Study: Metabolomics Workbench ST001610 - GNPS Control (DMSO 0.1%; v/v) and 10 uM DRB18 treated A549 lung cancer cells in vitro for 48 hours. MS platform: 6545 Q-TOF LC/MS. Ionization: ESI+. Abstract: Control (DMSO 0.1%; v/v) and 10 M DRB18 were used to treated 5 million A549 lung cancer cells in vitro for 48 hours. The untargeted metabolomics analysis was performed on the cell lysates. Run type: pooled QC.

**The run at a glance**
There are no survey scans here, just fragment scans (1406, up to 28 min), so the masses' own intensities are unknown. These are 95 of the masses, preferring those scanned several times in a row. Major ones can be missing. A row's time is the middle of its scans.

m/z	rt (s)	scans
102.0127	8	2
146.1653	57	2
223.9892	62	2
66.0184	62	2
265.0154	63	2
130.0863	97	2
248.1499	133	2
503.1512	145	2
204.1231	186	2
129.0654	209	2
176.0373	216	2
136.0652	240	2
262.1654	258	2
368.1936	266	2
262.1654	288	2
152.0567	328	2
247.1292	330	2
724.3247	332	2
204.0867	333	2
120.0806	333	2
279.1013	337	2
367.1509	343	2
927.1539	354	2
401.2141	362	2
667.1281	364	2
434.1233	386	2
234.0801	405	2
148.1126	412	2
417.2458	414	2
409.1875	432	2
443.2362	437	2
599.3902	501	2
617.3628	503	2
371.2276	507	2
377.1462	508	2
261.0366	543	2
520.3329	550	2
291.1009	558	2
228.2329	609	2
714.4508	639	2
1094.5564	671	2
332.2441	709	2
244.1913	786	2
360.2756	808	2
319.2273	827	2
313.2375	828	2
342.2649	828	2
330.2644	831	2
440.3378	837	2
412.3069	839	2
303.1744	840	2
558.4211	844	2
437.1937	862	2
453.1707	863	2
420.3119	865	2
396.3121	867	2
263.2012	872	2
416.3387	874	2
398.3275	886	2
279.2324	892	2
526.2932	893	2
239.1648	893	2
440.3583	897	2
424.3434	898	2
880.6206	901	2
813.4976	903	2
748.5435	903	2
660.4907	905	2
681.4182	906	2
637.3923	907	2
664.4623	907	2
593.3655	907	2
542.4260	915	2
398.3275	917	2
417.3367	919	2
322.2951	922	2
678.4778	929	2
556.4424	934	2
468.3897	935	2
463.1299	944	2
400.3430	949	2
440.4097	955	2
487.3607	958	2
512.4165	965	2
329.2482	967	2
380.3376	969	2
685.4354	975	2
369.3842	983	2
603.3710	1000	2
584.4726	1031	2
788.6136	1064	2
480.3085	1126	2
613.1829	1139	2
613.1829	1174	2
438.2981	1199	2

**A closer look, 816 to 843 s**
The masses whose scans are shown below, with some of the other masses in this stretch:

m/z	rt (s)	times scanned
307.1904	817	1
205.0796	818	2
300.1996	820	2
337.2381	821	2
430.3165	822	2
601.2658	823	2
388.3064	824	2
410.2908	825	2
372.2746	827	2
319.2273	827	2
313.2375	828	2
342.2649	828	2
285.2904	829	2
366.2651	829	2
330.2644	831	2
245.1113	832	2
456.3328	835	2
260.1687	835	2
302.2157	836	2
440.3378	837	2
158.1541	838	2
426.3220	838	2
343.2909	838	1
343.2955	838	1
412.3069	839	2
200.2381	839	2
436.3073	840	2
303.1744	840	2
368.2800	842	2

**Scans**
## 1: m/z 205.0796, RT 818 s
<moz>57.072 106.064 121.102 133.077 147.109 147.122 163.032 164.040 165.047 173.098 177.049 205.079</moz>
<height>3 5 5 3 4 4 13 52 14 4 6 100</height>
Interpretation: Ion formula C11H13N2S+; adduct and structure open. Confidence 0.99.
Peak assignments: m/z 205.079 precursor | m/z 165.047 C8H9N2S+ (loss of C3H4) | m/z 164.040 C8H8N2S+• | m/z 163.032 C8H7N2S+ (loss of C3H6) | m/z 106.064 C7H8N+ (loss of C4H5NS)
Structure candidates for C11H12N2S [M+H]+, most likely first: 6-methyl-2-prop-2-enylsulfanyl-1H-benzimidazole, C=CCSc1nc2ccc(C)cc2[nH]1: 14% | 7-methyl-3,4-dihydro-2H-[1,3]thiazino[3,2-a]benzimidazole, Cc1ccc2nc3n(c2c1)CCCS3: 6% | something else: 80%

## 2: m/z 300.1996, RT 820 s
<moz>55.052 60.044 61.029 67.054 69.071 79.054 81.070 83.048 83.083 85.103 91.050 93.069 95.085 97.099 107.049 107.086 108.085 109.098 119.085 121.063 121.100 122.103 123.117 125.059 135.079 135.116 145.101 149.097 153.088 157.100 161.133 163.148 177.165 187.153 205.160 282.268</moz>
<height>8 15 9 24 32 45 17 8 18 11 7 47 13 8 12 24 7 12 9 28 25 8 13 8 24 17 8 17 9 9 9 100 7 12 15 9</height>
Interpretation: Ion formula C16H30NO2S+; adduct and structure open. Confidence 0.93.
Peak assignments: m/z 163.148 C12H19+ (loss of C4H11NO2S) | m/z 161.133 C12H17+ | m/z 149.097 C10H13O+ | m/z 145.101 C11H13+ | m/z 135.116 C10H15+ (loss of C6H15NO2S) | m/z 125.059 C7H9O2+ (loss of C9H21NS) | m/z 123.117 C9H15+ (loss of C7H15NO2S) | m/z 119.085 C9H11+ | m/z 107.086 C8H11+ (loss of C8H19NO2S) | m/z 107.049 C7H7O+ | m/z 95.085 C7H11+ | m/z 93.069 C7H9+ | m/z 81.070 C6H9+ | m/z 79.054 C6H7+ | m/z 69.071 C5H9+ | m/z 67.054 C5H7+ | m/z 61.029 C2H5O2+ | m/z 60.044 C2H6NO+

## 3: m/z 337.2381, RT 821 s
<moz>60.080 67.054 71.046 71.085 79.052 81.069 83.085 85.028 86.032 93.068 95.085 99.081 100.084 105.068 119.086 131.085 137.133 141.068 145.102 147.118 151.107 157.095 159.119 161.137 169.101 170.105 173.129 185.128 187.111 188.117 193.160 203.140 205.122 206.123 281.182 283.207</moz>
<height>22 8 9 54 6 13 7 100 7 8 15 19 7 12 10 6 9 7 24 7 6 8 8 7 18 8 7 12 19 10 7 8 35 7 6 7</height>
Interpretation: Likely formula C20H32O4 ([M+H]+, ion C20H33O4+). Confidence 0.80.
Peak assignments: m/z 205.122 C13H17O2+ (loss of C7H16O2) | m/z 169.101 C13H13+ | m/z 147.118 C11H15+ (loss of C9H18O4) | m/z 145.102 C11H13+ (loss of C9H20O4) | m/z 137.133 C10H17+ | m/z 131.085 C10H11+ | m/z 119.086 C9H11+ | m/z 99.081 C6H11O+ | m/z 95.085 C7H11+ | m/z 85.028 C4H5O2+ | m/z 83.085 C6H11+ | m/z 81.069 C6H9+ | m/z 71.085 C5H11+ | m/z 67.054 C5H7+
Structure candidates, most likely first: 13,14-dihydro-15-keto-PGF2alpha (LMFA03010027), CCCCCC(=O)CCC1C(O)CC(O)C1CC=CCCCC(=O)O as [M+H-H2O]+: 18% | CCCCCC(=O)CCC1CCC(=O)C1CC=CCCCC(=O)O as [M+H]+: 8% | CCCCCC(=O)CC1C(O)CC2CC(=CCCCC(=O)O)CC21 as [M+H]+: 6% | something else: 68%

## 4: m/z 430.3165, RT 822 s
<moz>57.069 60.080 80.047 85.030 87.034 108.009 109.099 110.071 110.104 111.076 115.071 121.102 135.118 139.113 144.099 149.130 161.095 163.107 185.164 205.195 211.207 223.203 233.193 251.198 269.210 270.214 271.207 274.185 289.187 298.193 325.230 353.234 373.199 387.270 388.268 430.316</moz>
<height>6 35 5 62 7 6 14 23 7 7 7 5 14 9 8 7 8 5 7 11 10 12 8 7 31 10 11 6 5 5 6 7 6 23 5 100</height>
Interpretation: Lipid: CAR 16:1;O2 (C23H43NO6, [M+H]+).
Peak assignments: m/z 430.316 precursor | m/z 388.268 C20H38NO6+ (loss of C3H6) | m/z 269.210 C16H29O3+ (loss of C7H15NO3) | m/z 205.195 C15H25+ | m/z 161.095 C11H13O+ | m/z 139.113 C9H15O+ | m/z 135.118 C10H15+ | m/z 60.080 C3H10N+ | m/z 57.069 C4H9+

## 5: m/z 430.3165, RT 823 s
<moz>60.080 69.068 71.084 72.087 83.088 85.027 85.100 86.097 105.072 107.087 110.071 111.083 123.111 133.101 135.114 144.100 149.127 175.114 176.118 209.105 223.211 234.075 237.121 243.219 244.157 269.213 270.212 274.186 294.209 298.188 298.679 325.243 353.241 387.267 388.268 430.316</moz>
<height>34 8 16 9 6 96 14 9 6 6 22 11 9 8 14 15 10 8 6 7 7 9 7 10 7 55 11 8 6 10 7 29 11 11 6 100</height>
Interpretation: Level 3: CAR 16:1;O2 | C23H43NO6 | [M+H]+. Only the carbons, unsaturation and extra oxygens of the chain are known.
Peak assignments: m/z 430.316 precursor | m/z 388.268 C20H38NO6+ (loss of C3H6) | m/z 133.101 C10H13+ | m/z 86.097 C5H12N+ | m/z 85.027 C4H5O2+ | m/z 60.080 C3H10N+

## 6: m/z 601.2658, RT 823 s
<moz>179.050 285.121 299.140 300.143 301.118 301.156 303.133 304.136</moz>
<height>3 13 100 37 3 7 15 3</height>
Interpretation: Ion formula C33H37N4O7+; adduct and structure open. Confidence 0.95. Likely class: Tetrapyrroles and derivatives.
Peak assignments: m/z 303.133 C16H19N2O4+ | m/z 301.156 C17H21N2O3+ | m/z 299.140 C17H19N2O3+ | m/z 285.121 C13H19NO6+•

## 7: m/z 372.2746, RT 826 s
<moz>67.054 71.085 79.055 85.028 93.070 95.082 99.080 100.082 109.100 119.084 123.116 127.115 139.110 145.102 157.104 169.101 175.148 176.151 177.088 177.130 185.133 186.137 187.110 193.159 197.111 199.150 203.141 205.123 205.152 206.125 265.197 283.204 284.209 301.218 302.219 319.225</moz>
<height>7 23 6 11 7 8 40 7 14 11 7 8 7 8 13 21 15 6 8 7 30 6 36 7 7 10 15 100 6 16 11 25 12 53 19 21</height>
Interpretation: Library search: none. Formula: undetermined. Low-mass fragments fit 169.101 C13H13+, 93.070 C7H9+, 85.028 C4H5O2+, 79.055 C6H7+, 71.085 C5H11+, 67.054 C5H7+.

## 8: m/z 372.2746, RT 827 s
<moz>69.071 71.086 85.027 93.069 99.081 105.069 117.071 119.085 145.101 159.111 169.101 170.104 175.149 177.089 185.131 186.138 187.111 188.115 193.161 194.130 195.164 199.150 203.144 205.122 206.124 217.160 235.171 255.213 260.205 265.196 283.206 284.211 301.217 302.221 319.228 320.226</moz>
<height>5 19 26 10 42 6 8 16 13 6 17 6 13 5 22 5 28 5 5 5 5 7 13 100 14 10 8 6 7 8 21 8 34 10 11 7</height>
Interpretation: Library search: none. Formula candidates: C20H38NO5+, score 0.14. Low-mass fragments fit 169.101 C13H13+, 145.101 C11H13+, 105.069 C8H9+, 99.081 C6H11O+, 71.086 C5H11+, 69.071 C5H9+.

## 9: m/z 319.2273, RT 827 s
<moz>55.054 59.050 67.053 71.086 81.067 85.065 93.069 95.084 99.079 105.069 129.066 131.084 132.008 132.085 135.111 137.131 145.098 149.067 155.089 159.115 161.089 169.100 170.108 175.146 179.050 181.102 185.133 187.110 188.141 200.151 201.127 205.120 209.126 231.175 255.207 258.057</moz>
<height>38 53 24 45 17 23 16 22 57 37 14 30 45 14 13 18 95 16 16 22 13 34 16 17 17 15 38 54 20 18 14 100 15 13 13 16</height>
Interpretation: Ion formula C20H31O3+; adduct and structure open. Much of the strong signal is not assigned to this ion.

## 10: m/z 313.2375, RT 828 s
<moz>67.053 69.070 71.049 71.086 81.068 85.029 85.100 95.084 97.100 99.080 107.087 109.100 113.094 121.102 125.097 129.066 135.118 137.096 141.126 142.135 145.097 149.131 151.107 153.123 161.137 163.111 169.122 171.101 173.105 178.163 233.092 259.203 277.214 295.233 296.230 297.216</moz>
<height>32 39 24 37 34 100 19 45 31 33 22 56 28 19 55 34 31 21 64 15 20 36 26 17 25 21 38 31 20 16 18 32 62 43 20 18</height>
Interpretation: Likely formula C18H32O4 ([M+H]+, ion C18H33O4+).

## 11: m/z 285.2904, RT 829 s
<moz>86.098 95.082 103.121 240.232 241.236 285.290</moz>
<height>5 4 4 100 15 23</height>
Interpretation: Tentative composition C17H37N2O+. The call may need more than this one scan. Confidence 0.72.
Peak assignments: m/z 285.290 precursor | m/z 240.232 C15H30NO+ (loss of C2H7N)
Structure candidates for C17H36N2O [M+H]+, most likely first: N-[3-(Dimethylamino)propyl]dodecanamide, CCCCCCCCCCCC(=O)NCCCN(C)C: 50% | something else: 50%

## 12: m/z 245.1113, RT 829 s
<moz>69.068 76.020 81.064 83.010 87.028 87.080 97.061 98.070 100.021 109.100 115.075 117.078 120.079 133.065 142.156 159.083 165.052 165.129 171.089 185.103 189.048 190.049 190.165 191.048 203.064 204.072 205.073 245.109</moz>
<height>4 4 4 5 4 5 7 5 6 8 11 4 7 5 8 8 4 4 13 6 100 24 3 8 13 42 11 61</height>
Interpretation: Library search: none. Formula candidates: C14H17N2S+, score 0.26. Precursor loses C3H6 to 203.064, C4H8 to 189.048.

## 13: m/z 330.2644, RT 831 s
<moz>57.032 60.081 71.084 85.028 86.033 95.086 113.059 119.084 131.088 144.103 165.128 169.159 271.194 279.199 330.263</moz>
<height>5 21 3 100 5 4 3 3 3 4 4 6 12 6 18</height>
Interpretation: Tentatively the lipid CAR 11:0 (C18H35NO4, [M+H]+). Confidence 0.68.
Peak assignments: m/z 330.263 precursor | m/z 169.159 C11H21O+ (loss of C7H15NO3) | m/z 85.028 C4H5O2+ | m/z 60.081 C3H10N+

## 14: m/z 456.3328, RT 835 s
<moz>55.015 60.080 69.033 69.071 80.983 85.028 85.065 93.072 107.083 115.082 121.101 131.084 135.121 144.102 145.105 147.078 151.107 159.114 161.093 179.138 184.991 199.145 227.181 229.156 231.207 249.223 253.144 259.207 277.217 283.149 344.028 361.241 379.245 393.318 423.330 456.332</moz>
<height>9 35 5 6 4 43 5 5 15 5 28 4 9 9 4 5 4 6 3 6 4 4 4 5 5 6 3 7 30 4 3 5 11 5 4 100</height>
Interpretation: CAR 18:2;O2, C25H45NO6, [M+H]+; acylcarnitine by its class-specific fragments.
Peak assignments: m/z 456.332 precursor | m/z 277.217 C18H29O2+ (loss of C7H17NO4) | m/z 253.144 C14H21O4+ | m/z 144.102 C7H14NO2+ | m/z 121.101 C9H13+ | m/z 85.065 C5H9O+ | m/z 85.028 C4H5O2+ | m/z 69.071 C5H9+ | m/z 69.033 C4H5O+ | m/z 60.080 C3H10N+

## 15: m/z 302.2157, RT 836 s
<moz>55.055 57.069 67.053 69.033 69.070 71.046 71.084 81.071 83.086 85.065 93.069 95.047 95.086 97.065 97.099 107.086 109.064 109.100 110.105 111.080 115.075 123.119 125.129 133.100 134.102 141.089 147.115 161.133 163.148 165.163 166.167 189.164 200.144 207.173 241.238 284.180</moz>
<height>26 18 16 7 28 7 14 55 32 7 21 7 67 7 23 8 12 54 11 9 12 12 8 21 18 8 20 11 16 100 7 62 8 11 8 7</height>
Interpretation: Tentative composition C16H32NO2S+. Confidence 0.81.
Peak assignments: m/z 189.164 C14H21+ | m/z 165.163 C12H21+ (loss of C4H11NO2S) | m/z 163.148 C12H19+ | m/z 161.133 C12H17+ | m/z 115.075 C6H11O2+ (loss of C10H21NS) | m/z 111.080 C7H11O+ (loss of C9H21NOS) | m/z 109.100 C8H13+ (loss of C8H19NO2S) | m/z 109.064 C7H9O+ | m/z 107.086 C8H11+ | m/z 97.065 C6H9O+ | m/z 95.086 C7H11+ | m/z 93.069 C7H9+ | m/z 85.065 C5H9O+ | m/z 83.086 C6H11+ | m/z 81.071 C6H9+ | m/z 69.070 C5H9+ | m/z 69.033 C4H5O+ | m/z 67.053 C5H7+ | m/z 57.069 C4H9+ | m/z 55.055 C4H7+

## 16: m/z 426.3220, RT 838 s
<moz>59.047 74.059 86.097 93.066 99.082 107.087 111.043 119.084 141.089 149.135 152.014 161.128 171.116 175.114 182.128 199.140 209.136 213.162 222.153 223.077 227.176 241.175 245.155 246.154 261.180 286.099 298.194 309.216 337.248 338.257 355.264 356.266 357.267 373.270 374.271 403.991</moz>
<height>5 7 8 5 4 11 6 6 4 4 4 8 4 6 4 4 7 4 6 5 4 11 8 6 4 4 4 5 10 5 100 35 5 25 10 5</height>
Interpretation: Likely cholic acid, CC(CCC(=O)O)C1CCC2C3C(O)CC4CC(O)CCC4(C)C3CC(O)C12C or a close isomer (C24H40O5, [M+NH4]+). Confidence 0.74. Likely class: Steroids and steroid derivatives.
Peak assignments: m/z 355.264 C24H35O2+ | m/z 171.116 C13H15+ | m/z 111.043 C6H7O2+
Structure candidates for C24H40O5 [M+NH4]+, most likely first: cholic acid, CC(CCC(=O)O)C1CCC2C3C(O)CC4CC(O)CCC4(C)C3CC(O)C12C: 28% | 1beta,3alpha,7alpha-Trihydroxy-5beta-cholan-24-oic Acid, CC(CCC(=O)O)C1CCC2C3C(O)CC4CC(O)CC(O)C4(C)C3CCC12C: 6% | 1,3,12-Trihydroxycholan-24-oic acid, CC(CCC(=O)O)C1CCC2C3CCC4CC(O)CC(O)C4(C)C3CC(O)C12C: 5% | CC(CCC(=O)O)C1CC(O)C2C3CCC4CC(O)CCC4(C)C3C(O)CC12C: 4% | avicholic acid, CC(CCC(=O)O)C1C(O)CC2C3C(O)CC4CC(O)CCC4(C)C3CCC21C: 3% | something else: 54%

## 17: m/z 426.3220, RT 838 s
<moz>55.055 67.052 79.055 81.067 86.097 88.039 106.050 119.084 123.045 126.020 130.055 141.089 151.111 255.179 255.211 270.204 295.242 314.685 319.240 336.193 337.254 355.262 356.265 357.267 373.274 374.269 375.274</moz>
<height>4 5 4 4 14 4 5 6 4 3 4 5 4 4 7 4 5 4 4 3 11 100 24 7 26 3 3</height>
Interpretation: [M+NH4]+ of C24H40O5; a weak lead is cholic acid, CC(CCC(=O)O)C1CCC2C3C(O)CC4CC(O)CCC4(C)C3CC(O)C12C or something close to it. Confidence 0.59. Likely class: Steroids and steroid derivatives.
Peak assignments: m/z 373.274 C24H37O3+ (loss of 2 H2O + NH3) | m/z 355.262 C24H35O2+ | m/z 295.242 C22H31+ | m/z 151.111 C10H15O+ | m/z 55.055 C4H7+

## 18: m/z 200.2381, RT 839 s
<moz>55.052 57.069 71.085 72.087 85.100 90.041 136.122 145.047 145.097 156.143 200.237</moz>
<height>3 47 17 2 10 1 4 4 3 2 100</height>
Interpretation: Ion formula C13H30N+; adduct and structure open. Confidence 0.98. Likely class: Organonitrogen compounds. A better scan would help confirm this.
Peak assignments: m/z 200.237 precursor | m/z 71.085 C5H11+ (loss of C8H19N) | m/z 57.069 C4H9+ (loss of C9H21N)

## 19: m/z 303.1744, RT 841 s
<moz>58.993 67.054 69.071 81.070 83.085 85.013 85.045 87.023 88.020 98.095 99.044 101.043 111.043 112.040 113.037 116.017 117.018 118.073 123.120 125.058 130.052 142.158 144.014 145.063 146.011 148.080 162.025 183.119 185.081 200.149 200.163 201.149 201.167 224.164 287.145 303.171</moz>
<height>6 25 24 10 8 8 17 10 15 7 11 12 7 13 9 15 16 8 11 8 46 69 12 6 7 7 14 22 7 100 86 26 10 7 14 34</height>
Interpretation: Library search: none. Formula: undetermined. Low-mass fragments fit 81.070 C6H9+, 67.054 C5H7+.

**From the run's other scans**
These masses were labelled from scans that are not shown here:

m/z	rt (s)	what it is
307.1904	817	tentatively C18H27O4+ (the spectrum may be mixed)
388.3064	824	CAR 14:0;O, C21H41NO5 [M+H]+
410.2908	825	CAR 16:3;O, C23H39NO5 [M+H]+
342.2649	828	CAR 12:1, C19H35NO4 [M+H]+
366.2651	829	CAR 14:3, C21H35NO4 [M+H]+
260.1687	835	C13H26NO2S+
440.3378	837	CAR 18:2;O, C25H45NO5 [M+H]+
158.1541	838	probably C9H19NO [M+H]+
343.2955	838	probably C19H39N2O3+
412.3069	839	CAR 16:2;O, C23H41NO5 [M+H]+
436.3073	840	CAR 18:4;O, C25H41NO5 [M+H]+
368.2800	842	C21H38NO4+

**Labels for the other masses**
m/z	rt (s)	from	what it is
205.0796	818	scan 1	C11H13N2S+
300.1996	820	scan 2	C16H30NO2S+
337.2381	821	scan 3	probably C20H32O4 [M+H]+
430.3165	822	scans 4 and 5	CAR 16:1;O2, C23H43NO6 [M+H]+
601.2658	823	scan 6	C33H37N4O7+
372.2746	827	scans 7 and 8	unknown
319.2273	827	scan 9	probably C20H31O3+ (the spectrum may be mixed)
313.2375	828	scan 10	probably C18H32O4 [M+H]+
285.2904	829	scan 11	tentatively C17H37N2O+
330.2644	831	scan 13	tentatively CAR 11:0, C18H35NO4 [M+H]+
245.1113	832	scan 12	unknown
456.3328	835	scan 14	CAR 18:2;O2, C25H45NO6 [M+H]+
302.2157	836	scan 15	tentatively C16H32NO2S+
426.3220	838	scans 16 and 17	likely cholic acid or an isomer, C24H40O5 [M+NH4]+
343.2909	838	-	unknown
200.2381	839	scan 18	probably C13H30N+
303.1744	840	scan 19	unknown